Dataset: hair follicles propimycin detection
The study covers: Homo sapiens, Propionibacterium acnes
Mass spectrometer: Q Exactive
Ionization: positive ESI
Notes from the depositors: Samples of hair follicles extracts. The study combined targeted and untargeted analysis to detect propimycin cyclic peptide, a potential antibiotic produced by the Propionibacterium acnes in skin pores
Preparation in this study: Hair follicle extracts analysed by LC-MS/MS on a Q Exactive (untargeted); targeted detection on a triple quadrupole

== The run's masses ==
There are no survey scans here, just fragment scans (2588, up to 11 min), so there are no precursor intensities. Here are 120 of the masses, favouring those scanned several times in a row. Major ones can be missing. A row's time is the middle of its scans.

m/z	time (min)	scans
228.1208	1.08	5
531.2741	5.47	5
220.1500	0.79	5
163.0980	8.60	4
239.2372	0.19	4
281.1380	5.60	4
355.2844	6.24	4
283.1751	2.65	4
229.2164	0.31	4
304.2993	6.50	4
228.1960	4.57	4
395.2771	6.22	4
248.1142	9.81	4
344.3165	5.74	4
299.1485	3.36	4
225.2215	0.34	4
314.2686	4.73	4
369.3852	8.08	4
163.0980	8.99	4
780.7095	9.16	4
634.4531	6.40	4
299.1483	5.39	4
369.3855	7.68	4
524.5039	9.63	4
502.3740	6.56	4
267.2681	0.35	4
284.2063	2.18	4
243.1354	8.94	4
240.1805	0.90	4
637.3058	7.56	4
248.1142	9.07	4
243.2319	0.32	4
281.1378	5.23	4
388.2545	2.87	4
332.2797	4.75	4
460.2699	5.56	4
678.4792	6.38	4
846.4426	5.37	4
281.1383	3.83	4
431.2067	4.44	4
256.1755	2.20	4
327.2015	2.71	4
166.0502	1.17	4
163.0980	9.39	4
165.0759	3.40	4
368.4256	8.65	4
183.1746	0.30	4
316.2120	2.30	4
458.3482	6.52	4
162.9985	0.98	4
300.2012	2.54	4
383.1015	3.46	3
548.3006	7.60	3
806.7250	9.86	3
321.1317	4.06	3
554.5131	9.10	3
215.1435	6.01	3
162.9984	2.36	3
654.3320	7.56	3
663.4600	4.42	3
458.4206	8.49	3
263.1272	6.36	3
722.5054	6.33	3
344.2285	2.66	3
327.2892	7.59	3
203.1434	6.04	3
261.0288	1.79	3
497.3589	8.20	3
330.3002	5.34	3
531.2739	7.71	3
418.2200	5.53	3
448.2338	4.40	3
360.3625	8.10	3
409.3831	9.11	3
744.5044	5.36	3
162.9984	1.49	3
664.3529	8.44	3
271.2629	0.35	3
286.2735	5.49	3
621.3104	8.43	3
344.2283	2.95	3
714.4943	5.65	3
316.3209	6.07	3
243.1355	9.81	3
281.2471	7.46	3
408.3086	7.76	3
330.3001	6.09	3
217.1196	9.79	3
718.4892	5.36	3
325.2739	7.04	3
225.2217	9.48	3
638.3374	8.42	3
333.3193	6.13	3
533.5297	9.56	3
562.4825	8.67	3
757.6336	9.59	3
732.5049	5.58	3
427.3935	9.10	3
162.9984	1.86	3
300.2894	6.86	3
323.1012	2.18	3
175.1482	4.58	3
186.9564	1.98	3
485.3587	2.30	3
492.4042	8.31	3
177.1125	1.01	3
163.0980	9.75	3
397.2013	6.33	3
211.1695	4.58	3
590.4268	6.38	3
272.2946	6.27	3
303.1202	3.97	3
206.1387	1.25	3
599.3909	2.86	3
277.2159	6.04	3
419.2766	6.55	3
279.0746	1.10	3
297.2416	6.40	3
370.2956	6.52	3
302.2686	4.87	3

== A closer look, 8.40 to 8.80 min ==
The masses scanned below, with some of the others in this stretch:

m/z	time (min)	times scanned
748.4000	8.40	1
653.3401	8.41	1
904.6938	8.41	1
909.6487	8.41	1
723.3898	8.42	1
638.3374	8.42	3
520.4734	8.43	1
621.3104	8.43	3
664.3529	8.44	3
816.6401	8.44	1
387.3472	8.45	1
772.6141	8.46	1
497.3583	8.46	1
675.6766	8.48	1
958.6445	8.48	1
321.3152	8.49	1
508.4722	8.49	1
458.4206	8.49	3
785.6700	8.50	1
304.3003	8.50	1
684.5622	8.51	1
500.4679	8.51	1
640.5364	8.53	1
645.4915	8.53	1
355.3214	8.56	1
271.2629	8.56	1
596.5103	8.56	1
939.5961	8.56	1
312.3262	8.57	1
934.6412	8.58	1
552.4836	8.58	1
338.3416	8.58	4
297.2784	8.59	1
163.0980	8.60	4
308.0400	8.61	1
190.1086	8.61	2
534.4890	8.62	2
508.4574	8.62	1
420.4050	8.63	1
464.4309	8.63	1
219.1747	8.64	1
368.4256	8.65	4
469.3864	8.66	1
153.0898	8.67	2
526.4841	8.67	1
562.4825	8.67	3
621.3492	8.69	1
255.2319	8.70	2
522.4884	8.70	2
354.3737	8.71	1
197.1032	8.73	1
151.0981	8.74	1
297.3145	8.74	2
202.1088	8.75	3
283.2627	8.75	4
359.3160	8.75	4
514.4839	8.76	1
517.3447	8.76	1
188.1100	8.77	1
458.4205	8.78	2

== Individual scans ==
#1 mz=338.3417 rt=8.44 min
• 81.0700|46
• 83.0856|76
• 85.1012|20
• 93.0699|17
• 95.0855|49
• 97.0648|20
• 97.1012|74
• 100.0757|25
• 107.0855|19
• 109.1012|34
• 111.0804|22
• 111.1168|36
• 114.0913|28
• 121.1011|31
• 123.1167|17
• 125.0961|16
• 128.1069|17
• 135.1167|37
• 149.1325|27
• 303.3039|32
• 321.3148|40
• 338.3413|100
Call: The ion is C22H44NO+. Confidence 1.00.

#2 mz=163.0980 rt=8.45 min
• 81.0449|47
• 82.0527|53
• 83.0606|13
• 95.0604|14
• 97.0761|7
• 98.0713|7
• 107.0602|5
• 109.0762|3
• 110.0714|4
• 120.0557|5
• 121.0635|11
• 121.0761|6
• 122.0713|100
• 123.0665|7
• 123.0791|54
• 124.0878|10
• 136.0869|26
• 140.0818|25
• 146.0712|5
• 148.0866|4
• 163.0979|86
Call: The ion is C8H11N4+. Confidence 1.00.

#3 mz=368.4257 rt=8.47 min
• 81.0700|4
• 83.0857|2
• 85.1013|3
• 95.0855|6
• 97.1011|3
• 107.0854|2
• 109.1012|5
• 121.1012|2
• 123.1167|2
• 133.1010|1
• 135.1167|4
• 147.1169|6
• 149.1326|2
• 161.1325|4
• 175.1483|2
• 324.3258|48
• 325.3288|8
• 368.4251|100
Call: Low-mass fragments fit 161.1325 C12H17+, 147.1169 C11H15+, 109.1012 C8H13+, 95.0855 C7H11+, 81.0700 C6H9+.

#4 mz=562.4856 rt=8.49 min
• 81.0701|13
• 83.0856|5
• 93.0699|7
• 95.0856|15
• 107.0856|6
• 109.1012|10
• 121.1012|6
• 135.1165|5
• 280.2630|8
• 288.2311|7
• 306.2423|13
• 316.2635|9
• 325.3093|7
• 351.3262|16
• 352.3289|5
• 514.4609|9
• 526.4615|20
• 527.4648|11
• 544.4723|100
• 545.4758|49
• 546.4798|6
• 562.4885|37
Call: A weak lead: Cer 35:4;O3, C35H63NO4, [M+H]+. Confidence 0.50.

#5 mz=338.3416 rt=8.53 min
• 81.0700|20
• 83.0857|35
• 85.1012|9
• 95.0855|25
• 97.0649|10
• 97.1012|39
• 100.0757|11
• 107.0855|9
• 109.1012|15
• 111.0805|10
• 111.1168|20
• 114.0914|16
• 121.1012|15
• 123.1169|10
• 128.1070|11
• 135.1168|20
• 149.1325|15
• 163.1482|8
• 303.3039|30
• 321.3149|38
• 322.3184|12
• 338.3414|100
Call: The ion is C22H44NO+. Possibly formed in the source. Confidence 1.00.

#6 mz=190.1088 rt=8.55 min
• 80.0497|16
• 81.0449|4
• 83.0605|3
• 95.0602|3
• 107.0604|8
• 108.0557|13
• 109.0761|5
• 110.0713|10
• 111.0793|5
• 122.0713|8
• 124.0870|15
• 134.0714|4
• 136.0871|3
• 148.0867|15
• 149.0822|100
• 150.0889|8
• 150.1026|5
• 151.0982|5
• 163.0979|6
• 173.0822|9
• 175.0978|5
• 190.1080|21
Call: The ion is C9H12N5+. Confidence 0.97.

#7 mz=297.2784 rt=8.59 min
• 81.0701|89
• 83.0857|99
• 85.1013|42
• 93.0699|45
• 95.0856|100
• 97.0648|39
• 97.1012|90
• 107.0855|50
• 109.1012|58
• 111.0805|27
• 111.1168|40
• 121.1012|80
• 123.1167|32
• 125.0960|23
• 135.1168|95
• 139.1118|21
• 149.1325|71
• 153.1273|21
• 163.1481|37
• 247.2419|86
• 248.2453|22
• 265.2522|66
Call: Losses from the precursor: CH4O to 265.2522. C19H37O2+; most likely C19H36O2 as [M+H]+. No structure assigned. Confidence 0.94.

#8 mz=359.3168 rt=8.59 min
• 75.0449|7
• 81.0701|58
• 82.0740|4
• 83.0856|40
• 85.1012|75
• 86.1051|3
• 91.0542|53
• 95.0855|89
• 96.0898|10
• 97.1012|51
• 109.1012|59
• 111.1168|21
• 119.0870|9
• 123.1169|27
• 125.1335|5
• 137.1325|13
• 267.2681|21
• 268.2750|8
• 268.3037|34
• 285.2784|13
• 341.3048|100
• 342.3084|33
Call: Tentative: MG 18:0 (C21H42O4, [M+H]+).

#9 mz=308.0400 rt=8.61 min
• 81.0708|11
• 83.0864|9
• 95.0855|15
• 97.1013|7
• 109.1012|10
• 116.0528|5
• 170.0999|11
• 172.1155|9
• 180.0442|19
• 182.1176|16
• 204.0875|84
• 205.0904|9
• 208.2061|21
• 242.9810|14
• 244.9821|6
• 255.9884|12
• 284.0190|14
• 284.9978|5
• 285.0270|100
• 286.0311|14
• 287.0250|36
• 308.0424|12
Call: Low-mass fragments fit 97.1013 C7H13+, 95.0855 C7H11+.

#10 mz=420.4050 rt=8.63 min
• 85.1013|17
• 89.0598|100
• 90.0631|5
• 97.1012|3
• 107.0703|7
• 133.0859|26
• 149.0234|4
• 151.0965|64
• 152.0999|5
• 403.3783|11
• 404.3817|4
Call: Losses from the precursor: NH3 to 403.3783. Tentatively 2-[2-(2-octadecoxyethoxy)ethoxy]ethanol, CCCCCCCCCCCCCCCCCCOCCOCCOCCO or a related isomer (C24H50O4, [M+NH4]+). Confidence 0.66.

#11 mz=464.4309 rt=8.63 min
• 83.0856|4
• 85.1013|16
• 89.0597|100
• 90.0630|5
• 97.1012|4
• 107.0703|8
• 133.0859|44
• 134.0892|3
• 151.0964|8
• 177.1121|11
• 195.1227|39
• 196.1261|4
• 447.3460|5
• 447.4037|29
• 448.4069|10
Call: Losses from the precursor: NH3 to 447.4037. Tentatively 2-[2-[2-(2-octadecoxyethoxy)ethoxy]ethoxy]ethanol, CCCCCCCCCCCCCCCCCCOCCOCCOCCOCCO or a related isomer (C26H54O5, [M+NH4]+). Confidence 0.69.

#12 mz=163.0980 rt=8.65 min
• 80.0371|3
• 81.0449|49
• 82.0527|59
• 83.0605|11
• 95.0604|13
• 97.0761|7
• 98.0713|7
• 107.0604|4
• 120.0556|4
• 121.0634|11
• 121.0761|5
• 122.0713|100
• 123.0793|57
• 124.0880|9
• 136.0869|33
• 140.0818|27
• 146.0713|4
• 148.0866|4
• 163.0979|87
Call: The ion is C8H11N4+. Confidence 1.00.

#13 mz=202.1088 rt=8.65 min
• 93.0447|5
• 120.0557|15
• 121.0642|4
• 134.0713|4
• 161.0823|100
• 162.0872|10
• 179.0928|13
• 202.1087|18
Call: The ion is C10H12N5+. Confidence 0.99.

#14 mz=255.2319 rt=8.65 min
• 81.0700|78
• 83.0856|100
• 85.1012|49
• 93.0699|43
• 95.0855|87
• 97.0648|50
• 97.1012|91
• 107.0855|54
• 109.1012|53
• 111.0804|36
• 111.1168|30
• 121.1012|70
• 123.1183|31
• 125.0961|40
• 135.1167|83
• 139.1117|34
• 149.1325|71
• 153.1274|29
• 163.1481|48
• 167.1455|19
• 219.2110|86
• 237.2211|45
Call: The ion is C16H31O2+. Confidence 1.00.

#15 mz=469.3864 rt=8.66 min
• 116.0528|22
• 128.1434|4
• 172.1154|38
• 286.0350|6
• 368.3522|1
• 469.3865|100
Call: Comes out with scan 11, and together they fit one molecule, C26H54O5, as [M+NH4]+ there and [M+Na]+ here. The ion is then C26H54NaO5+.

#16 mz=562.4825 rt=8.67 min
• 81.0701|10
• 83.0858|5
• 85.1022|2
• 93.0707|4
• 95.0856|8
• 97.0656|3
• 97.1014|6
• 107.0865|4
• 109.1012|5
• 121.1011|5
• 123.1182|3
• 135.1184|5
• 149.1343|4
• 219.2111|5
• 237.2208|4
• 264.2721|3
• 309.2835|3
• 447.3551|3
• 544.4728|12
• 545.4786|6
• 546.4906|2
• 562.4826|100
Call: Losses from the precursor: H2O to 544.4728. Best ion formula, uncertain: C35H64NO4+. This scan alone may not settle the call. Confidence 0.81.

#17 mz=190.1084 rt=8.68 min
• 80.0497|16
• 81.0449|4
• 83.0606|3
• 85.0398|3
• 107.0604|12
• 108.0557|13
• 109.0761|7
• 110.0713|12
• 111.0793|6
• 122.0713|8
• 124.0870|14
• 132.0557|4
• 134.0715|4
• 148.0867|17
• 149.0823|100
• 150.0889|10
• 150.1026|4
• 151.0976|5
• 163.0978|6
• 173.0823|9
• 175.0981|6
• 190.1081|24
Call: The ion is C9H12N5+. Confidence 0.97.

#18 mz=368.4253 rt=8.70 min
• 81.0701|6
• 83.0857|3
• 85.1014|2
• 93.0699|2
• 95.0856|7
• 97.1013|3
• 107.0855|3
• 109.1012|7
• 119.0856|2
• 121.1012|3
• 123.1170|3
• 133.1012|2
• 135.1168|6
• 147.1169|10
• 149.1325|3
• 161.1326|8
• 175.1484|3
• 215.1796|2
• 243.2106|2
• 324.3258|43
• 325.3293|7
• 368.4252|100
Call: Low-mass fragments fit 161.1326 C12H17+, 147.1169 C11H15+, 109.1012 C8H13+, 95.0856 C7H11+, 81.0701 C6H9+.

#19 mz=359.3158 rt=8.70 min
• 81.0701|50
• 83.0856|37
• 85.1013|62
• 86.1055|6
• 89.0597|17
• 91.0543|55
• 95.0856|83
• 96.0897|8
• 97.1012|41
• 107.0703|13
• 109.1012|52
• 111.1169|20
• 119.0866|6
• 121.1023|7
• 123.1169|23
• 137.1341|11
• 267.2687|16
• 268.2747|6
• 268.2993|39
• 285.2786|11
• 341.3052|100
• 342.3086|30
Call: [M+H]+ of C21H42O4. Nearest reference: MG 18:0; the fit is partial.

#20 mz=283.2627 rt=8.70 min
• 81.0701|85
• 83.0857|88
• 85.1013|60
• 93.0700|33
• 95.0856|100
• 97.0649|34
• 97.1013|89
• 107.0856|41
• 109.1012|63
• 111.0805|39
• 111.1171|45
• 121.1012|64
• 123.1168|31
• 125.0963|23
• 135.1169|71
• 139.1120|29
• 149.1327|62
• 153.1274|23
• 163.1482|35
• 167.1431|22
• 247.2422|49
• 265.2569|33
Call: C18H34O2, [M+H]+: FA 18:1 or an isomer (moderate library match). The chain is known only by its carbons and double bonds.

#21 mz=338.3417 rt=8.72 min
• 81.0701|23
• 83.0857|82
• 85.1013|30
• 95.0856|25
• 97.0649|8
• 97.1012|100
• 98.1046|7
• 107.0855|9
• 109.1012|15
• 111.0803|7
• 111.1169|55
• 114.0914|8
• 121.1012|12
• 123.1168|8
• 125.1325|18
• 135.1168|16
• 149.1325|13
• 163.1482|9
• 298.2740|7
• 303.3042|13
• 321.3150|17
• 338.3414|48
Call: The ion is C22H44NO+. Confidence 1.00.

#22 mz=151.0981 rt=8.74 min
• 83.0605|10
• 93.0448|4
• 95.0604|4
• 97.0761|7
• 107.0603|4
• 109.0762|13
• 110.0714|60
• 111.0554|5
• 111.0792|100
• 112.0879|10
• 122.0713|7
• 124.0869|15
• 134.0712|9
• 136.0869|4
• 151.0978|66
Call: The ion is C7H11N4+. Confidence 0.99.

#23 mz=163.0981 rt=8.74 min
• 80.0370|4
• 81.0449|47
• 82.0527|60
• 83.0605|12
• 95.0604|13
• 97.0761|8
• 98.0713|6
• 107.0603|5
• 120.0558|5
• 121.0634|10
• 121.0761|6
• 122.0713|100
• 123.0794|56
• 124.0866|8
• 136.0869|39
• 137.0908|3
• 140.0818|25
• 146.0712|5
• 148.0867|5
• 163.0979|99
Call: The ion is C8H11N4+. Confidence 1.00.

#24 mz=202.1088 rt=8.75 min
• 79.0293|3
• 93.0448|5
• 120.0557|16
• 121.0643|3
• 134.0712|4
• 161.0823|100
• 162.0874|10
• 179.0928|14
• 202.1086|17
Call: The ion is C10H12N5+. Confidence 0.99.

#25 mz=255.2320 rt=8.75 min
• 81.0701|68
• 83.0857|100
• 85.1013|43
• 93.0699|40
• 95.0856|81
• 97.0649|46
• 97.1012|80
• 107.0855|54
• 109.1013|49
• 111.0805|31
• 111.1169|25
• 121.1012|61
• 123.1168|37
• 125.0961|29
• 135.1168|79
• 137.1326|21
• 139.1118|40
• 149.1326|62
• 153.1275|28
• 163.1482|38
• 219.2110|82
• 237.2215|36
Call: The ion is C16H31O2+. Confidence 1.00.

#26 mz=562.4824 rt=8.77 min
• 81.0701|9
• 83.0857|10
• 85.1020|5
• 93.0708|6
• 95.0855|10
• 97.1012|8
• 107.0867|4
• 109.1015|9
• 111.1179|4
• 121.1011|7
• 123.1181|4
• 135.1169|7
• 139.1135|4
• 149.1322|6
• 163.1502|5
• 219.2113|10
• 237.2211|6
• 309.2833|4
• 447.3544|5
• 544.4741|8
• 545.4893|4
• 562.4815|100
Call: Best ion formula, uncertain: C35H64NO4+. Confidence 0.85.

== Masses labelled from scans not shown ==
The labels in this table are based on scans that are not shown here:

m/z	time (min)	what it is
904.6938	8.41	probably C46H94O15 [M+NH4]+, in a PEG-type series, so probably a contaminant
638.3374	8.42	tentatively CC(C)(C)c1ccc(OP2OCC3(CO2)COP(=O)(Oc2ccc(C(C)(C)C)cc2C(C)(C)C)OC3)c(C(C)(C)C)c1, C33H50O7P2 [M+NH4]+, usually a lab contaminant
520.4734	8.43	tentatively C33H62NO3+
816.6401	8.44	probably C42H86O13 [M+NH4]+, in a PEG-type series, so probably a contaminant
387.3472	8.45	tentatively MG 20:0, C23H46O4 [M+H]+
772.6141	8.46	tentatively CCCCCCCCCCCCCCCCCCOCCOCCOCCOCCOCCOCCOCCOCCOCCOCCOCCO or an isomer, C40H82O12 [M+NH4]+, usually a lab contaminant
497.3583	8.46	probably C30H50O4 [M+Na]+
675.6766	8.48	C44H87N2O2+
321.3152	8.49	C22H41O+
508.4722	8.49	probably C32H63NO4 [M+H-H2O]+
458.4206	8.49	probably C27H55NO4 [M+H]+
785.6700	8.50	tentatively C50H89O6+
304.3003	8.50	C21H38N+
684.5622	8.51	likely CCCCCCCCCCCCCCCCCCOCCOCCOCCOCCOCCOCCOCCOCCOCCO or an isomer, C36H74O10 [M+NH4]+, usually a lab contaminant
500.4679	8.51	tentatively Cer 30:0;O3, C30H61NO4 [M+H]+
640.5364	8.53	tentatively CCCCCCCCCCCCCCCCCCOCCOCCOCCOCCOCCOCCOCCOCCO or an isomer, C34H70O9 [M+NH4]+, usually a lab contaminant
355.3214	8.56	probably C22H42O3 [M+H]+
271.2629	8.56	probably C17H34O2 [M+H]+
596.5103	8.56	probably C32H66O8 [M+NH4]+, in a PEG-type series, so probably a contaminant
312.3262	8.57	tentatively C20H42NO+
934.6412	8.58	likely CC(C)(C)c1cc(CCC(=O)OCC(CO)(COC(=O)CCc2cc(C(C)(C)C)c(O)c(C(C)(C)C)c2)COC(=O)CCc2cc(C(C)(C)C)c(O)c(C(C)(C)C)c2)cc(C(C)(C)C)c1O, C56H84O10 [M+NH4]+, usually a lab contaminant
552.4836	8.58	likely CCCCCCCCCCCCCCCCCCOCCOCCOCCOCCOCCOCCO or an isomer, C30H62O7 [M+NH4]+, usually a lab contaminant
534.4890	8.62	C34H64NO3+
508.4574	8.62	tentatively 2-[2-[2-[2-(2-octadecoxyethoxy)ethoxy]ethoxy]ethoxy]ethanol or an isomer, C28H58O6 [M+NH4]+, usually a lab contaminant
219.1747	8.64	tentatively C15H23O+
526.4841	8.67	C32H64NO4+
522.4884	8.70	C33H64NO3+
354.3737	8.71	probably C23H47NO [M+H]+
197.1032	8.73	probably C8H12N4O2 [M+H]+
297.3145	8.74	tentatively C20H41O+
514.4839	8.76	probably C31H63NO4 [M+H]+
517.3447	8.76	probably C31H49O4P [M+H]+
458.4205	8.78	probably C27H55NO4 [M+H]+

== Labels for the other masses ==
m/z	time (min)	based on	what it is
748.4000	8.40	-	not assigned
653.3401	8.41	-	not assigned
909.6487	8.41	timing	probably [M+Na]+ of the molecule that gives 904.6938 (C46H94O15), in a PEG-type series, so probably a contaminant
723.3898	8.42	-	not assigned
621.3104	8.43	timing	probably [M+H]+ of the molecule that gives 638.3374 (C33H50O7P2), usually a lab contaminant
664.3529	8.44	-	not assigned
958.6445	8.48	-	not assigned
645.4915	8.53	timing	probably [M+Na]+ of the molecule that gives 640.5364 (tentatively CCCCCCCCCCCCCCCCCCOCCOCCOCCOCCOCCOCCOCCOCCO or an isomer), usually a lab contaminant
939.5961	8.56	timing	probably [M+Na]+ of the molecule that gives 934.6412 (C56H84O10), usually a lab contaminant
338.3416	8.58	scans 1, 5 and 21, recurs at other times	C22H44NO+ (perhaps background, or a peak's tail)
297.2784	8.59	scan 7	probably C19H36O2 [M+H]+
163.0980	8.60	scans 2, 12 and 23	C8H11N4+
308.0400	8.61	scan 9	not assigned
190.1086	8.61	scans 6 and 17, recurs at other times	C9H12N5+ (perhaps background, or a peak's tail)
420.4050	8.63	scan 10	tentatively 2-[2-(2-octadecoxyethoxy)ethoxy]ethanol or an isomer, C24H50O4 [M+NH4]+, usually a lab contaminant
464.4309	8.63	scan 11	tentatively 2-[2-[2-(2-octadecoxyethoxy)ethoxy]ethoxy]ethanol or an isomer, C26H54O5 [M+NH4]+, usually a lab contaminant
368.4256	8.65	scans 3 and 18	not assigned
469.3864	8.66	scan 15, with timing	probably [M+Na]+ of the molecule that gives 464.4309 (C26H54O5), usually a lab contaminant
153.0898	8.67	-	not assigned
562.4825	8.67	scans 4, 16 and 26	tentatively Cer 35:4;O3, C35H63NO4 [M+H]+
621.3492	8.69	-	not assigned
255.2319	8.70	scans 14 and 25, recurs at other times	C16H31O2+ (perhaps background, or a peak's tail)
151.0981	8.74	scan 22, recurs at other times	C7H11N4+ (perhaps background, or a peak's tail)
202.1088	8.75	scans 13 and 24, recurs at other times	C10H12N5+ (perhaps background, or a peak's tail)
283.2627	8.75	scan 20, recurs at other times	tentatively FA 18:1 or an isomer, C18H34O2 [M+H]+ (perhaps background, or a peak's tail)
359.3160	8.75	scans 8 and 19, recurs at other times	tentatively MG 18:0 or an isomer, C21H42O4 [M+H]+ (perhaps background, or a peak's tail)
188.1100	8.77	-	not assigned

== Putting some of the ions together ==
- At 8.41 min, 2 masses probably come from one molecule, C46H94O15, in a PEG-type series, so probably a contaminant: 904.6938 [M+NH4]+ and 909.6487 [M+Na]+.
- At 8.42 min, 2 masses probably come from one molecule, tentatively CC(C)(C)c1ccc(OP2OCC3(CO2)COP(=O)(Oc2ccc(C(C)(C)C)cc2C(C)(C)C)OC3)c(C(C)(C)C)c1 (C33H50O7P2), usually a lab contaminant: 638.3374 [M+NH4]+ and 621.3104 [M+H]+.
- At 8.53 min, 2 masses probably come from one molecule, tentatively CCCCCCCCCCCCCCCCCCOCCOCCOCCOCCOCCOCCOCCOCCO or an isomer (C34H70O9), usually a lab contaminant: 640.5364 [M+NH4]+ and 645.4915 [M+Na]+.
- At 8.58 min, 2 masses probably come from one molecule, likely CC(C)(C)c1cc(CCC(=O)OCC(CO)(COC(=O)CCc2cc(C(C)(C)C)c(O)c(C(C)(C)C)c2)COC(=O)CCc2cc(C(C)(C)C)c(O)c(C(C)(C)C)c2)cc(C(C)(C)C)c1O (C56H84O10), usually a lab contaminant: 934.6412 [M+NH4]+ and 939.5961 [M+Na]+.
- At 8.63 min, 2 masses probably come from one molecule, tentatively 2-[2-[2-(2-octadecoxyethoxy)ethoxy]ethoxy]ethanol or an isomer (C26H54O5), usually a lab contaminant: 464.4309 [M+NH4]+ and 469.3864 [M+Na]+.